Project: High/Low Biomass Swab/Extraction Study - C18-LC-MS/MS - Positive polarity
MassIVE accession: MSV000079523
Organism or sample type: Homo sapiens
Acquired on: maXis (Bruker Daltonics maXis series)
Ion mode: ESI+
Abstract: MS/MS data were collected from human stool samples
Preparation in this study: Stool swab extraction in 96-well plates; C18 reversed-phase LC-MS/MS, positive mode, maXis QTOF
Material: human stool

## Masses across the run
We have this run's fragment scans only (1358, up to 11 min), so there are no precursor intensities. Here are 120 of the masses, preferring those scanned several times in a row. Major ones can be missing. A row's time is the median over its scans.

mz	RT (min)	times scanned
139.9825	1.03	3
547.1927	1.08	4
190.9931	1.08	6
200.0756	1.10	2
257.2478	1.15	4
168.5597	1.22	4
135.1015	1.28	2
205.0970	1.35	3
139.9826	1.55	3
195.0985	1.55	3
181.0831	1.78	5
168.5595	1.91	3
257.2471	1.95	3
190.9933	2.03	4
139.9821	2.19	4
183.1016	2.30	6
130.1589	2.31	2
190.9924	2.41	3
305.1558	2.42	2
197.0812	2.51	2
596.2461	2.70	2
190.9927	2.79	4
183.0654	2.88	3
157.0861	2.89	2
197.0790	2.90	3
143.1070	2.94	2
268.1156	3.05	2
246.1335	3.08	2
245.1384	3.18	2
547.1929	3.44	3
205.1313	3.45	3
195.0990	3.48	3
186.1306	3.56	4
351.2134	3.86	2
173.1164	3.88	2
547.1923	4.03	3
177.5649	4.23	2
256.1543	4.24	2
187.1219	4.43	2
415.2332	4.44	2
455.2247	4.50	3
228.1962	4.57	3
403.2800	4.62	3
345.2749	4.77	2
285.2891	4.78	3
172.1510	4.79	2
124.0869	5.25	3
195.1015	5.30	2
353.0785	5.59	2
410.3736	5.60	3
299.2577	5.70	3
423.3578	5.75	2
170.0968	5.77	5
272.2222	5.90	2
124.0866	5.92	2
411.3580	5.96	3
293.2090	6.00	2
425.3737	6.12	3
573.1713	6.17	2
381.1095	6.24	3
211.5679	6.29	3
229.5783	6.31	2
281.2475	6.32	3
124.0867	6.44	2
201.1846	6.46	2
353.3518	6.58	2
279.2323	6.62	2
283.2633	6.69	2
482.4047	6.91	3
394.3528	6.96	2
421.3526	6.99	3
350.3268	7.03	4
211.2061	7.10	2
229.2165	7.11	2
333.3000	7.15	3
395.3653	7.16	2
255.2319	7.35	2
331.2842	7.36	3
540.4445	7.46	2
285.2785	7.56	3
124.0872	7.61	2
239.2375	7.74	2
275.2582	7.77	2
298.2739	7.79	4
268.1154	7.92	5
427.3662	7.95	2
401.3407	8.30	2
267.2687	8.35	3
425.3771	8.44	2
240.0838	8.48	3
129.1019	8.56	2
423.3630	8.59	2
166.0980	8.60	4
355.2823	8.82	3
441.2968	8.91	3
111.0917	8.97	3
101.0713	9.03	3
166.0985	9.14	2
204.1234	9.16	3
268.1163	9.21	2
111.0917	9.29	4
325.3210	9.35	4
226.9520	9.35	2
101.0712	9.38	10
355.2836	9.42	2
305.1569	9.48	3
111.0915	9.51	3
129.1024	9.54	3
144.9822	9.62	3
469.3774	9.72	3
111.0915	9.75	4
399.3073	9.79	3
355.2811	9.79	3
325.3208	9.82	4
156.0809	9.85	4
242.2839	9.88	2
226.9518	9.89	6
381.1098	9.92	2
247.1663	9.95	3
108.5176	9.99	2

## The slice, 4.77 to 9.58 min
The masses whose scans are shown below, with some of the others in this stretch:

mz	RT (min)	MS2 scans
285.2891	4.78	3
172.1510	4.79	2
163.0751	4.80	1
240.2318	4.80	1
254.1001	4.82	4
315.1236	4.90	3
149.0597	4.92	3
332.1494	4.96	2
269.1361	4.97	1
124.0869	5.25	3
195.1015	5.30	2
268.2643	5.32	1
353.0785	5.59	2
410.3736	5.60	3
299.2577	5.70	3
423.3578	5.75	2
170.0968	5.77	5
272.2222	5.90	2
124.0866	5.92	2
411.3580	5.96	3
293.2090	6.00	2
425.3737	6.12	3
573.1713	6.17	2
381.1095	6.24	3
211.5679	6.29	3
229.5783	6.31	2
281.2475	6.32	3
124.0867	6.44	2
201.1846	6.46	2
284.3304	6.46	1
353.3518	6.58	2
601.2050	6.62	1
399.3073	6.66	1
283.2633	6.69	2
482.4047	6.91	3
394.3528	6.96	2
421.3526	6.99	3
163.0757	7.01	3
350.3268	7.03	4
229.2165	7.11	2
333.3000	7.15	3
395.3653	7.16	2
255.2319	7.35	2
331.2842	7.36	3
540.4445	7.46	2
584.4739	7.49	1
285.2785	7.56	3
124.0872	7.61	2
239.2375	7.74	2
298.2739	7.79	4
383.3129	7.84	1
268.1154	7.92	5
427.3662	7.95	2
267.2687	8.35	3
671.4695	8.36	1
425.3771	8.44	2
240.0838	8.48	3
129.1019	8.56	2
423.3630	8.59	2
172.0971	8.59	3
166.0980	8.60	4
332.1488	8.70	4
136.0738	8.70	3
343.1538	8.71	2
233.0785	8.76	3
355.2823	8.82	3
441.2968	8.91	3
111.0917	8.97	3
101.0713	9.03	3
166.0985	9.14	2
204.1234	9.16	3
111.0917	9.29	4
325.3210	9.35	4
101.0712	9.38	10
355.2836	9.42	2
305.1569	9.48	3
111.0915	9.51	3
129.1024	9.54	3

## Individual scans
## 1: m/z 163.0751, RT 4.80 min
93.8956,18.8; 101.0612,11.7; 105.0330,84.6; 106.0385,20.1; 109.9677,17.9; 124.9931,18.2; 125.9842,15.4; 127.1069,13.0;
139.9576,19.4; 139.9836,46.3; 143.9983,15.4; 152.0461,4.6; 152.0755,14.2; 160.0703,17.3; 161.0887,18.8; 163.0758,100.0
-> Ion C10H11O2+, likely [M+H]+ of C10H10O2; structure open. Some main peaks are unassigned, so the spectrum may be mixed.

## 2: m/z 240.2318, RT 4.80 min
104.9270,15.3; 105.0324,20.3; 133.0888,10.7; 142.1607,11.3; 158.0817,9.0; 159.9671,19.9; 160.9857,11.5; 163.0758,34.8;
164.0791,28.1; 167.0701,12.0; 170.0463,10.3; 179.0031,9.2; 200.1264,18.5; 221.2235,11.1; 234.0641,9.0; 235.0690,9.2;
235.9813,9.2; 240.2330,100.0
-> Not annotated.

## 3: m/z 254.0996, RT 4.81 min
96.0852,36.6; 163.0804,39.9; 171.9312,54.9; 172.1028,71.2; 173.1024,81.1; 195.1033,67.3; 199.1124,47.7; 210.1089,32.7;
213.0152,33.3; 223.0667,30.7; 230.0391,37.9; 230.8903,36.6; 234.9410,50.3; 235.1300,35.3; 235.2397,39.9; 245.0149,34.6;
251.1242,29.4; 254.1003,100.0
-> Ion formula probably C10H17NNaO5+. A better scan would help confirm this. Some main peaks are unassigned, so the spectrum may be mixed.

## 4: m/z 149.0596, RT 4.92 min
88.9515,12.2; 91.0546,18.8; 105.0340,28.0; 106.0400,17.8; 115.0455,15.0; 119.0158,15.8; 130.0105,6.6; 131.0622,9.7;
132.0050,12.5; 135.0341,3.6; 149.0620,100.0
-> Formula candidates: C9H9O2+ 0.85. Assuming C9H9O2+: assigned ions: 105.0340 C7H5O+, 91.0546 C7H7+.

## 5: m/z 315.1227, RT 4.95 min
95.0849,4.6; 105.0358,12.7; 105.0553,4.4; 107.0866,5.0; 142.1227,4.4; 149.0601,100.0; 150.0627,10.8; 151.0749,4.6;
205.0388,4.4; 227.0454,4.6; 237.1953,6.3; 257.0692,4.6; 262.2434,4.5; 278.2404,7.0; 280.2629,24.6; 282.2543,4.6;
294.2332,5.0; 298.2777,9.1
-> Tentatively Diethylene glycol dibenzoate, O=C(OCCOCCOC(=O)c1ccccc1)c1ccccc1 or a related isomer (C18H18O5, [M+H]+). Confidence 0.57.
Peak formulas, by exact mass:
95.0849 C7H11+
105.0553 C4H9O3+
107.0866 C8H11+
149.0601 C9H9O2+ (loss of C9H10O3)
151.0749 C9H11O2+ (loss of C9H8O3)
Structure candidates for C18H18O5 [M+H]+, most likely first:
Diethylene glycol dibenzoate, O=C(OCCOCCOC(=O)c1ccccc1)c1ccccc1 (0.43)
something else (0.57)

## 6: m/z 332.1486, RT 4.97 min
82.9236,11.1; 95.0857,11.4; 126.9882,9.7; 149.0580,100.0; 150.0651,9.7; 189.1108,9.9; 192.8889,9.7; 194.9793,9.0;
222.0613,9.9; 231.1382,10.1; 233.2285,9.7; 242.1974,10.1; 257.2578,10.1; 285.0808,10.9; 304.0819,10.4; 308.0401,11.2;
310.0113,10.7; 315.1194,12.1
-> Ion formula probably C18H22NO5+. A better scan would help confirm this. Some main peaks are unassigned, so the spectrum may be mixed.

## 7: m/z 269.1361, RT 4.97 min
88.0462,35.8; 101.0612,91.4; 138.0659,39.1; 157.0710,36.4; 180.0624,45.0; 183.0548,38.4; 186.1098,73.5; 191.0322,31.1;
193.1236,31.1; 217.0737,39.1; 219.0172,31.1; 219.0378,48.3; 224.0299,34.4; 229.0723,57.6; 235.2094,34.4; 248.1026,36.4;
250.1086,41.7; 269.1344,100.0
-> Ion formula probably C12H22NaO5+. This ion alone may not settle the call. Some main peaks are unassigned, so the spectrum may be mixed.

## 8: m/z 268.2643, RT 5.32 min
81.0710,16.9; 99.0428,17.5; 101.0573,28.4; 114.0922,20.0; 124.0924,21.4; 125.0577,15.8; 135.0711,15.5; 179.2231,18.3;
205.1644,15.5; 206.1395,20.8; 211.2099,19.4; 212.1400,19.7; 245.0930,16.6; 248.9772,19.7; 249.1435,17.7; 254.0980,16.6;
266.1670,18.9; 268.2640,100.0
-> Ion formula probably C17H34NO+. A better scan would help confirm this. Some main peaks are unassigned, so the spectrum may be mixed.

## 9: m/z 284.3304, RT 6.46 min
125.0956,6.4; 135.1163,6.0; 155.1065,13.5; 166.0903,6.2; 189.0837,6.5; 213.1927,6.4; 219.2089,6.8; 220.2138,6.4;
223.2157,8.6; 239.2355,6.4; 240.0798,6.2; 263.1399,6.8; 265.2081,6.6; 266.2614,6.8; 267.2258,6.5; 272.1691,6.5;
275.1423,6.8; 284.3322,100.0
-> Not annotated.

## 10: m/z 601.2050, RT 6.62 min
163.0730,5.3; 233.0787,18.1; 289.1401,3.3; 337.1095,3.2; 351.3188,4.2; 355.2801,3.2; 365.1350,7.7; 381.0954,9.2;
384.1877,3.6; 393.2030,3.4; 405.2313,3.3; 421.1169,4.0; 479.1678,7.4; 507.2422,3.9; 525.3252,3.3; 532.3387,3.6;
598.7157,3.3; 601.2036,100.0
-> Ion formula probably C32H34NaO10+. This ion alone may not settle the call. Confidence 0.67.
Peak formulas, by exact mass:
163.0730 C8H12NaO2+
233.0787 C11H14NaO4+
289.1401 C15H22NaO4+
601.2036 C32H34NaO10+ (precursor)

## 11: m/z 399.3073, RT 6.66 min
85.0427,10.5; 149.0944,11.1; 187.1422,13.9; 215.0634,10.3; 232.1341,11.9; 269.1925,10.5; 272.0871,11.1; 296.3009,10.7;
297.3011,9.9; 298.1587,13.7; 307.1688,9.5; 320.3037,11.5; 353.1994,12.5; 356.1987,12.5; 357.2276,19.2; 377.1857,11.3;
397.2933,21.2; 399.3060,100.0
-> Ion formula probably C21H44NaO5+. This ion alone may not settle the call.

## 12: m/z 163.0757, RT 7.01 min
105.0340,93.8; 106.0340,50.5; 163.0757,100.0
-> Composition C10H11O2+; not identified further. May be an in-source fragment. Confidence 1.00.
Peak formulas, by exact mass:
105.0340 C7H5O+ (loss of C3H6O)
163.0757 C10H11O2+ (precursor)

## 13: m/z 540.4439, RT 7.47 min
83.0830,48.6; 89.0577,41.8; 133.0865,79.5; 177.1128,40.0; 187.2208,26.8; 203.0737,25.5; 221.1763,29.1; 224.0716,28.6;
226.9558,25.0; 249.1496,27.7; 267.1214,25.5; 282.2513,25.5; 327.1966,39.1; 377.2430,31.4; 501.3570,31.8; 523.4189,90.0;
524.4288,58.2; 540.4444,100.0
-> Ion formula probably C28H62NO8+. A better scan would help confirm this. Some main peaks are unassigned, so the spectrum may be mixed.

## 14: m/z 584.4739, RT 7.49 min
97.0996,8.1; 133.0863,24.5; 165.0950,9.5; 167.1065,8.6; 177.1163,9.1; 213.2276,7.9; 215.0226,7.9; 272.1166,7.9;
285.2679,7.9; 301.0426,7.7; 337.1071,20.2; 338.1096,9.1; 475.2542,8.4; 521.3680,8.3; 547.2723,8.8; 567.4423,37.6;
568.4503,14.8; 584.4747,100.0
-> Ion formula probably C30H66NO9+. A better scan would help confirm this.

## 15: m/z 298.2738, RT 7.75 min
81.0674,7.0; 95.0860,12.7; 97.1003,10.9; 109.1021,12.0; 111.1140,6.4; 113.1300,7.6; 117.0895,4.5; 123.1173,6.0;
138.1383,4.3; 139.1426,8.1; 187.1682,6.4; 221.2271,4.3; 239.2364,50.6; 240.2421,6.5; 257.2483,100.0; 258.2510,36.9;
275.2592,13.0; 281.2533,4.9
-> Composition C18H36NO2+; not identified further. Confidence 0.95.
Peak formulas, by exact mass:
95.0860 C7H11+
97.1003 C7H13+
109.1021 C8H13+ (loss of C10H23NO2)
123.1173 C9H15+ (loss of C9H21NO2)
187.1682 C11H23O2+ (loss of C7H13N)
221.2271 C16H29+ (loss of C2H7NO2)
239.2364 C16H31O+ (loss of C2H5NO)
257.2483 C16H33O2+ (loss of C2H3N)

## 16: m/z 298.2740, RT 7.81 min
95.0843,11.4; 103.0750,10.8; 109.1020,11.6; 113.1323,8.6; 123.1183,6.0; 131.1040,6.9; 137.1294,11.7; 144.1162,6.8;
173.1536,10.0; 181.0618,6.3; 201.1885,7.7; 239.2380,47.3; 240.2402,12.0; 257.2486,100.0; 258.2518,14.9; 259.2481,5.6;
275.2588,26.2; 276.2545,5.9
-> Composition C18H36NO2+; not identified further. Confidence 0.95.
Peak formulas, by exact mass:
95.0843 C7H11+
103.0750 C5H11O2+ (loss of C13H25N)
109.1020 C8H13+ (loss of C10H23NO2)
113.1323 C8H17+ (loss of C10H19NO2)
123.1183 C9H15+ (loss of C9H21NO2)
173.1536 C10H21O2+ (loss of C8H15N)
239.2380 C16H31O+ (loss of C2H5NO)
257.2486 C16H33O2+ (loss of C2H3N)

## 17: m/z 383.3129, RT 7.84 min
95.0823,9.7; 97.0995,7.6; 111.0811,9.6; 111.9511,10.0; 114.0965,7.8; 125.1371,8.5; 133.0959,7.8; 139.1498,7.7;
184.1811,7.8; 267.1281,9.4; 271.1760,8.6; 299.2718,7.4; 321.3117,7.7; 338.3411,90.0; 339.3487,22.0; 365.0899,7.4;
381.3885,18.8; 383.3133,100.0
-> Small ions: 133.0959 C5H13N2O2+.

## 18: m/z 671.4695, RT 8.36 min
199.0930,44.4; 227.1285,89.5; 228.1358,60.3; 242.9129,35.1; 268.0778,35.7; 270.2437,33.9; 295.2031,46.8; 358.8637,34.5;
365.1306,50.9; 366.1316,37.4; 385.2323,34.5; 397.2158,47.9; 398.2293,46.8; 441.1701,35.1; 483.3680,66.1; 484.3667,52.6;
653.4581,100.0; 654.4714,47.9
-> Composition C37H67O10+; not identified further. A better scan would help confirm this.

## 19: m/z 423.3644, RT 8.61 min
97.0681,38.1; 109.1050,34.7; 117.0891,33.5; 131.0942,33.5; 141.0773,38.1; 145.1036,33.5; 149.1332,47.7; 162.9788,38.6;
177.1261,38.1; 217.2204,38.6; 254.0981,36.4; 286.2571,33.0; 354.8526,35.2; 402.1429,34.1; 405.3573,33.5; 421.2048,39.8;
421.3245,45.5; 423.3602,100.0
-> Ion formula probably C30H47O+. A better scan would help confirm this. Some main peaks are unassigned, so the spectrum may be mixed.

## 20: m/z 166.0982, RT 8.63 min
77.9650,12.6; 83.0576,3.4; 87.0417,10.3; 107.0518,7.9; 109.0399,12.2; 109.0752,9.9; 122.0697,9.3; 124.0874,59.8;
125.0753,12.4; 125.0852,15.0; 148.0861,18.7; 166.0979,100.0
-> Ion C8H12N3O+, likely [M+H]+ of C8H11N3O; structure open. Confidence 0.86.
Peak formulas, by exact mass:
109.0399 C5H5N2O+ (loss of C3H7N)
109.0752 C6H9N2+ (loss of C2H3NO)
124.0874 C6H10N3+ (loss of C2H2O)
148.0861 C8H10N3+ (loss of H2O)
166.0979 C8H12N3O+ (precursor)
Structure candidates for C8H11N3O [M+H]+, most likely first:
N-(2,5-dimethylpyrimidin-4-yl)acetamide, CC(=O)Nc1nc(C)ncc1C (in silico) (0.09)
CC(=O)Nc1cnc(C)nc1C (in silico) (0.04)
CC(=O)Nc1nc(C)cnc1C (in silico) (0.04)
something else (0.83)

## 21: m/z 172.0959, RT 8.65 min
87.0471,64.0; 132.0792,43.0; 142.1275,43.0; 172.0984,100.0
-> Ion formula probably C8H14NO3+. A better scan would help confirm this.

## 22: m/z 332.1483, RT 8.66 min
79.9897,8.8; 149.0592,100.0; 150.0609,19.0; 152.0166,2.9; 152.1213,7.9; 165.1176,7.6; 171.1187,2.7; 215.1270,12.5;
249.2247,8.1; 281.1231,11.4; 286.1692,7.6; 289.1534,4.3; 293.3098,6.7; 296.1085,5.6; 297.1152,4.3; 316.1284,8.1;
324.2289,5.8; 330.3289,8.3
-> Ion formula probably C18H22NO5+. A better scan would help confirm this. Confidence 0.80.
Peak formulas, by exact mass:
149.0592 C9H9O2+ (loss of C9H13NO3)
297.1152 C18H17O4+ (loss of H2O + NH3)

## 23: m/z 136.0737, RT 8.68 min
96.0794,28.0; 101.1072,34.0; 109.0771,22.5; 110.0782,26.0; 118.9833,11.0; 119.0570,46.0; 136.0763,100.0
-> No confident match or formula.

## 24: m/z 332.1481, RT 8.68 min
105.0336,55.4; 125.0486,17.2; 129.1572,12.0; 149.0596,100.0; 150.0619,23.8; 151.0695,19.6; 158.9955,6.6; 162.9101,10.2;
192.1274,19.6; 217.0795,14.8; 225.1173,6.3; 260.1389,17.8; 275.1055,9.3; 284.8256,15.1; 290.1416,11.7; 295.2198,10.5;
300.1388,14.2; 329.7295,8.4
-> Ion formula probably C18H22NO5+. A better scan would help confirm this. Confidence 0.80.
Peak formulas, by exact mass:
105.0336 C7H5O+
149.0596 C9H9O2+ (loss of C9H13NO3)
290.1416 C16H20NO4+ (loss of C2H2O)
Structure candidates for C18H18O5 [M+NH4]+, most likely first:
Diethylene glycol dibenzoate, O=C(OCCOCCOC(=O)c1ccccc1)c1ccccc1 (0.22)
something else (0.78)

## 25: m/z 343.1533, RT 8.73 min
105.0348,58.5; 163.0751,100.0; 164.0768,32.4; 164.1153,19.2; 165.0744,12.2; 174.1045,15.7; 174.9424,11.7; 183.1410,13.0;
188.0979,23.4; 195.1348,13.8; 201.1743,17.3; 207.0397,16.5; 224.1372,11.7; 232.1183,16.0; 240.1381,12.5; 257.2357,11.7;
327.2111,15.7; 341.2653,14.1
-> Tentatively Di(propylene glycol) dibenzoate, CC(COCC(C)OC(=O)c1ccccc1)OC(=O)c1ccccc1 or a related isomer (C20H22O5, [M+H]+). Some main peaks are unassigned, so the spectrum may be mixed.

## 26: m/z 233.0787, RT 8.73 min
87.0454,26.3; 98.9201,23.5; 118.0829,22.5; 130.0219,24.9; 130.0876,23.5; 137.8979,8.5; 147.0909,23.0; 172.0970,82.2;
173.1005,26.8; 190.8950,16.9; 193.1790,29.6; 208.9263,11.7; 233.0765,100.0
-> Small ions: 130.0876 C6H12NO2+, 87.0454 C4H7O2+.

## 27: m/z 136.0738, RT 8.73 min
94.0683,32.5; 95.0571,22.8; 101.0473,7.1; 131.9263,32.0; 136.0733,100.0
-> Ion formula probably C6H11NNaO+. A better scan would help confirm this.

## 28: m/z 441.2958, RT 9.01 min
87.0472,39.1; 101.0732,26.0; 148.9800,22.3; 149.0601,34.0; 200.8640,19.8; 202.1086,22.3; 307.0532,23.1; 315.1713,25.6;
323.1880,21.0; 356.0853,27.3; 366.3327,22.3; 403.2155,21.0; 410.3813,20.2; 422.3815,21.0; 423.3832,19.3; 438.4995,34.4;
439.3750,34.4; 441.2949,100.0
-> Ion formula probably C26H42NaO4+. This ion alone may not settle the call. Some main peaks are unassigned, so the spectrum may be mixed.

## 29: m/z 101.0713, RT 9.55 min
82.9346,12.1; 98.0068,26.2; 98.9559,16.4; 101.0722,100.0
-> Ion formula probably C4H9N2O+.

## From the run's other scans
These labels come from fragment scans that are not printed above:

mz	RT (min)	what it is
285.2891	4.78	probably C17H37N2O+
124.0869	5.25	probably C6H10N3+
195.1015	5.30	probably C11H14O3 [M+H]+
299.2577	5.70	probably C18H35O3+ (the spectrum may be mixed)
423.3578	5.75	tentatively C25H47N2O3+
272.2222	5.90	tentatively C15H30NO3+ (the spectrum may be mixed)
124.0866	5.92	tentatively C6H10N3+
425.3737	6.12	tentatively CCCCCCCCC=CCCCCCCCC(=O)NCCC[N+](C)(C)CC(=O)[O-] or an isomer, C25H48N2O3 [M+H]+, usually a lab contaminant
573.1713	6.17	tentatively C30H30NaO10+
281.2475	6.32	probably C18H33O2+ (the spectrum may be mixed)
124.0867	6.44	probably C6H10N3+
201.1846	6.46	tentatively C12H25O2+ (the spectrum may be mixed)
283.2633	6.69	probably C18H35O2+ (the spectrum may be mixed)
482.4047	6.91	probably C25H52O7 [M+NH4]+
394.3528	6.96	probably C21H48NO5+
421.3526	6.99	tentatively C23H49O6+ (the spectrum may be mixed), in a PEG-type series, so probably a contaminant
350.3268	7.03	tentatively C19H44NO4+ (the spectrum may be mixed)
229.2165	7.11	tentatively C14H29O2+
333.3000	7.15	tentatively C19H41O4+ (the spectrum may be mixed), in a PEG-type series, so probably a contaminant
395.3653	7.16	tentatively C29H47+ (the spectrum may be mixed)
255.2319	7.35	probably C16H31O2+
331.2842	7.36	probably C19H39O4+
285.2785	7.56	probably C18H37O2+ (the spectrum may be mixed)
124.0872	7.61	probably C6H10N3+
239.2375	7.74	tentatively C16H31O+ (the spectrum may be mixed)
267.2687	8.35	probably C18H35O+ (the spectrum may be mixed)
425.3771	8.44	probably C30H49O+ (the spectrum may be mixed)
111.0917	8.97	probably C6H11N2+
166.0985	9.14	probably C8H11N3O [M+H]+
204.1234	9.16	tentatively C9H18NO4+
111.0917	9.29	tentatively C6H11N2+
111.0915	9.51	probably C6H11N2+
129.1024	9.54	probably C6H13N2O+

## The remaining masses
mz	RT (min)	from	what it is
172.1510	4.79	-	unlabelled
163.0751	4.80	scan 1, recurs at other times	probably C10H10O2 [M+H]+ (the spectrum may be mixed) (perhaps background, or a peak's tail)
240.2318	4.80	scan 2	unlabelled
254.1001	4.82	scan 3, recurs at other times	tentatively C10H17NNaO5+ (the spectrum may be mixed) (perhaps background, or a peak's tail)
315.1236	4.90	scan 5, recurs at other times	tentatively Diethylene glycol dibenzoate or an isomer, C18H18O5 [M+H]+, usually a lab contaminant (perhaps background, or a peak's tail)
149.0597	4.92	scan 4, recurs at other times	unlabelled (perhaps background, or a peak's tail)
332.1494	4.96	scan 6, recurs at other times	tentatively C18H22NO5+ (the spectrum may be mixed) (perhaps background, or a peak's tail)
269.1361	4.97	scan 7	tentatively C12H22NaO5+ (the spectrum may be mixed)
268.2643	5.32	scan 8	tentatively C17H34NO+ (the spectrum may be mixed)
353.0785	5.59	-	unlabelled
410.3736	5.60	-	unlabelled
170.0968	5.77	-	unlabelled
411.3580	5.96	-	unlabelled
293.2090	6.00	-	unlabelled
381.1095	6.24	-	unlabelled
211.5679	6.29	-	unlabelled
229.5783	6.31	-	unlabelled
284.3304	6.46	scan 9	unlabelled
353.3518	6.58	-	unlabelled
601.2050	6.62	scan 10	tentatively C32H34NaO10+
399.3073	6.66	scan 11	tentatively C21H44NaO5+
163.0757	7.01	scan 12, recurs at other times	C10H11O2+ (perhaps background, or a peak's tail)
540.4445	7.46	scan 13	tentatively C28H62NO8+ (the spectrum may be mixed)
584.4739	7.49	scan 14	tentatively C30H66NO9+
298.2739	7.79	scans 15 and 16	C18H36NO2+
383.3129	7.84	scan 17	unlabelled
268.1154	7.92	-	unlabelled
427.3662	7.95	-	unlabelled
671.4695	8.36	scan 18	probably C37H67O10+
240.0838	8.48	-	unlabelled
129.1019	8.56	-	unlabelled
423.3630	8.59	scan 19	tentatively C30H47O+ (the spectrum may be mixed)
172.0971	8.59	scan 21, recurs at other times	tentatively C8H14NO3+ (perhaps background, or a peak's tail)
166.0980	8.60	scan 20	probably C8H11N3O [M+H]+
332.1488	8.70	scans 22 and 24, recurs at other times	tentatively C18H22NO5+ (perhaps background, or a peak's tail)
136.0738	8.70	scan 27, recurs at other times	tentatively C6H11NNaO+ (perhaps background, or a peak's tail)
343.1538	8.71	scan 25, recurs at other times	tentatively Di(propylene glycol) dibenzoate or an isomer, C20H22O5 [M+H]+ (the spectrum may be mixed), usually a lab contaminant (perhaps background, or a peak's tail)
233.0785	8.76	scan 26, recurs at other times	unlabelled (perhaps background, or a peak's tail)
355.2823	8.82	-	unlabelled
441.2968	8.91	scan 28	tentatively C26H42NaO4+ (the spectrum may be mixed)
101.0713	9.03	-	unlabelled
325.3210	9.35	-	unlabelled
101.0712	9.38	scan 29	tentatively C4H9N2O+
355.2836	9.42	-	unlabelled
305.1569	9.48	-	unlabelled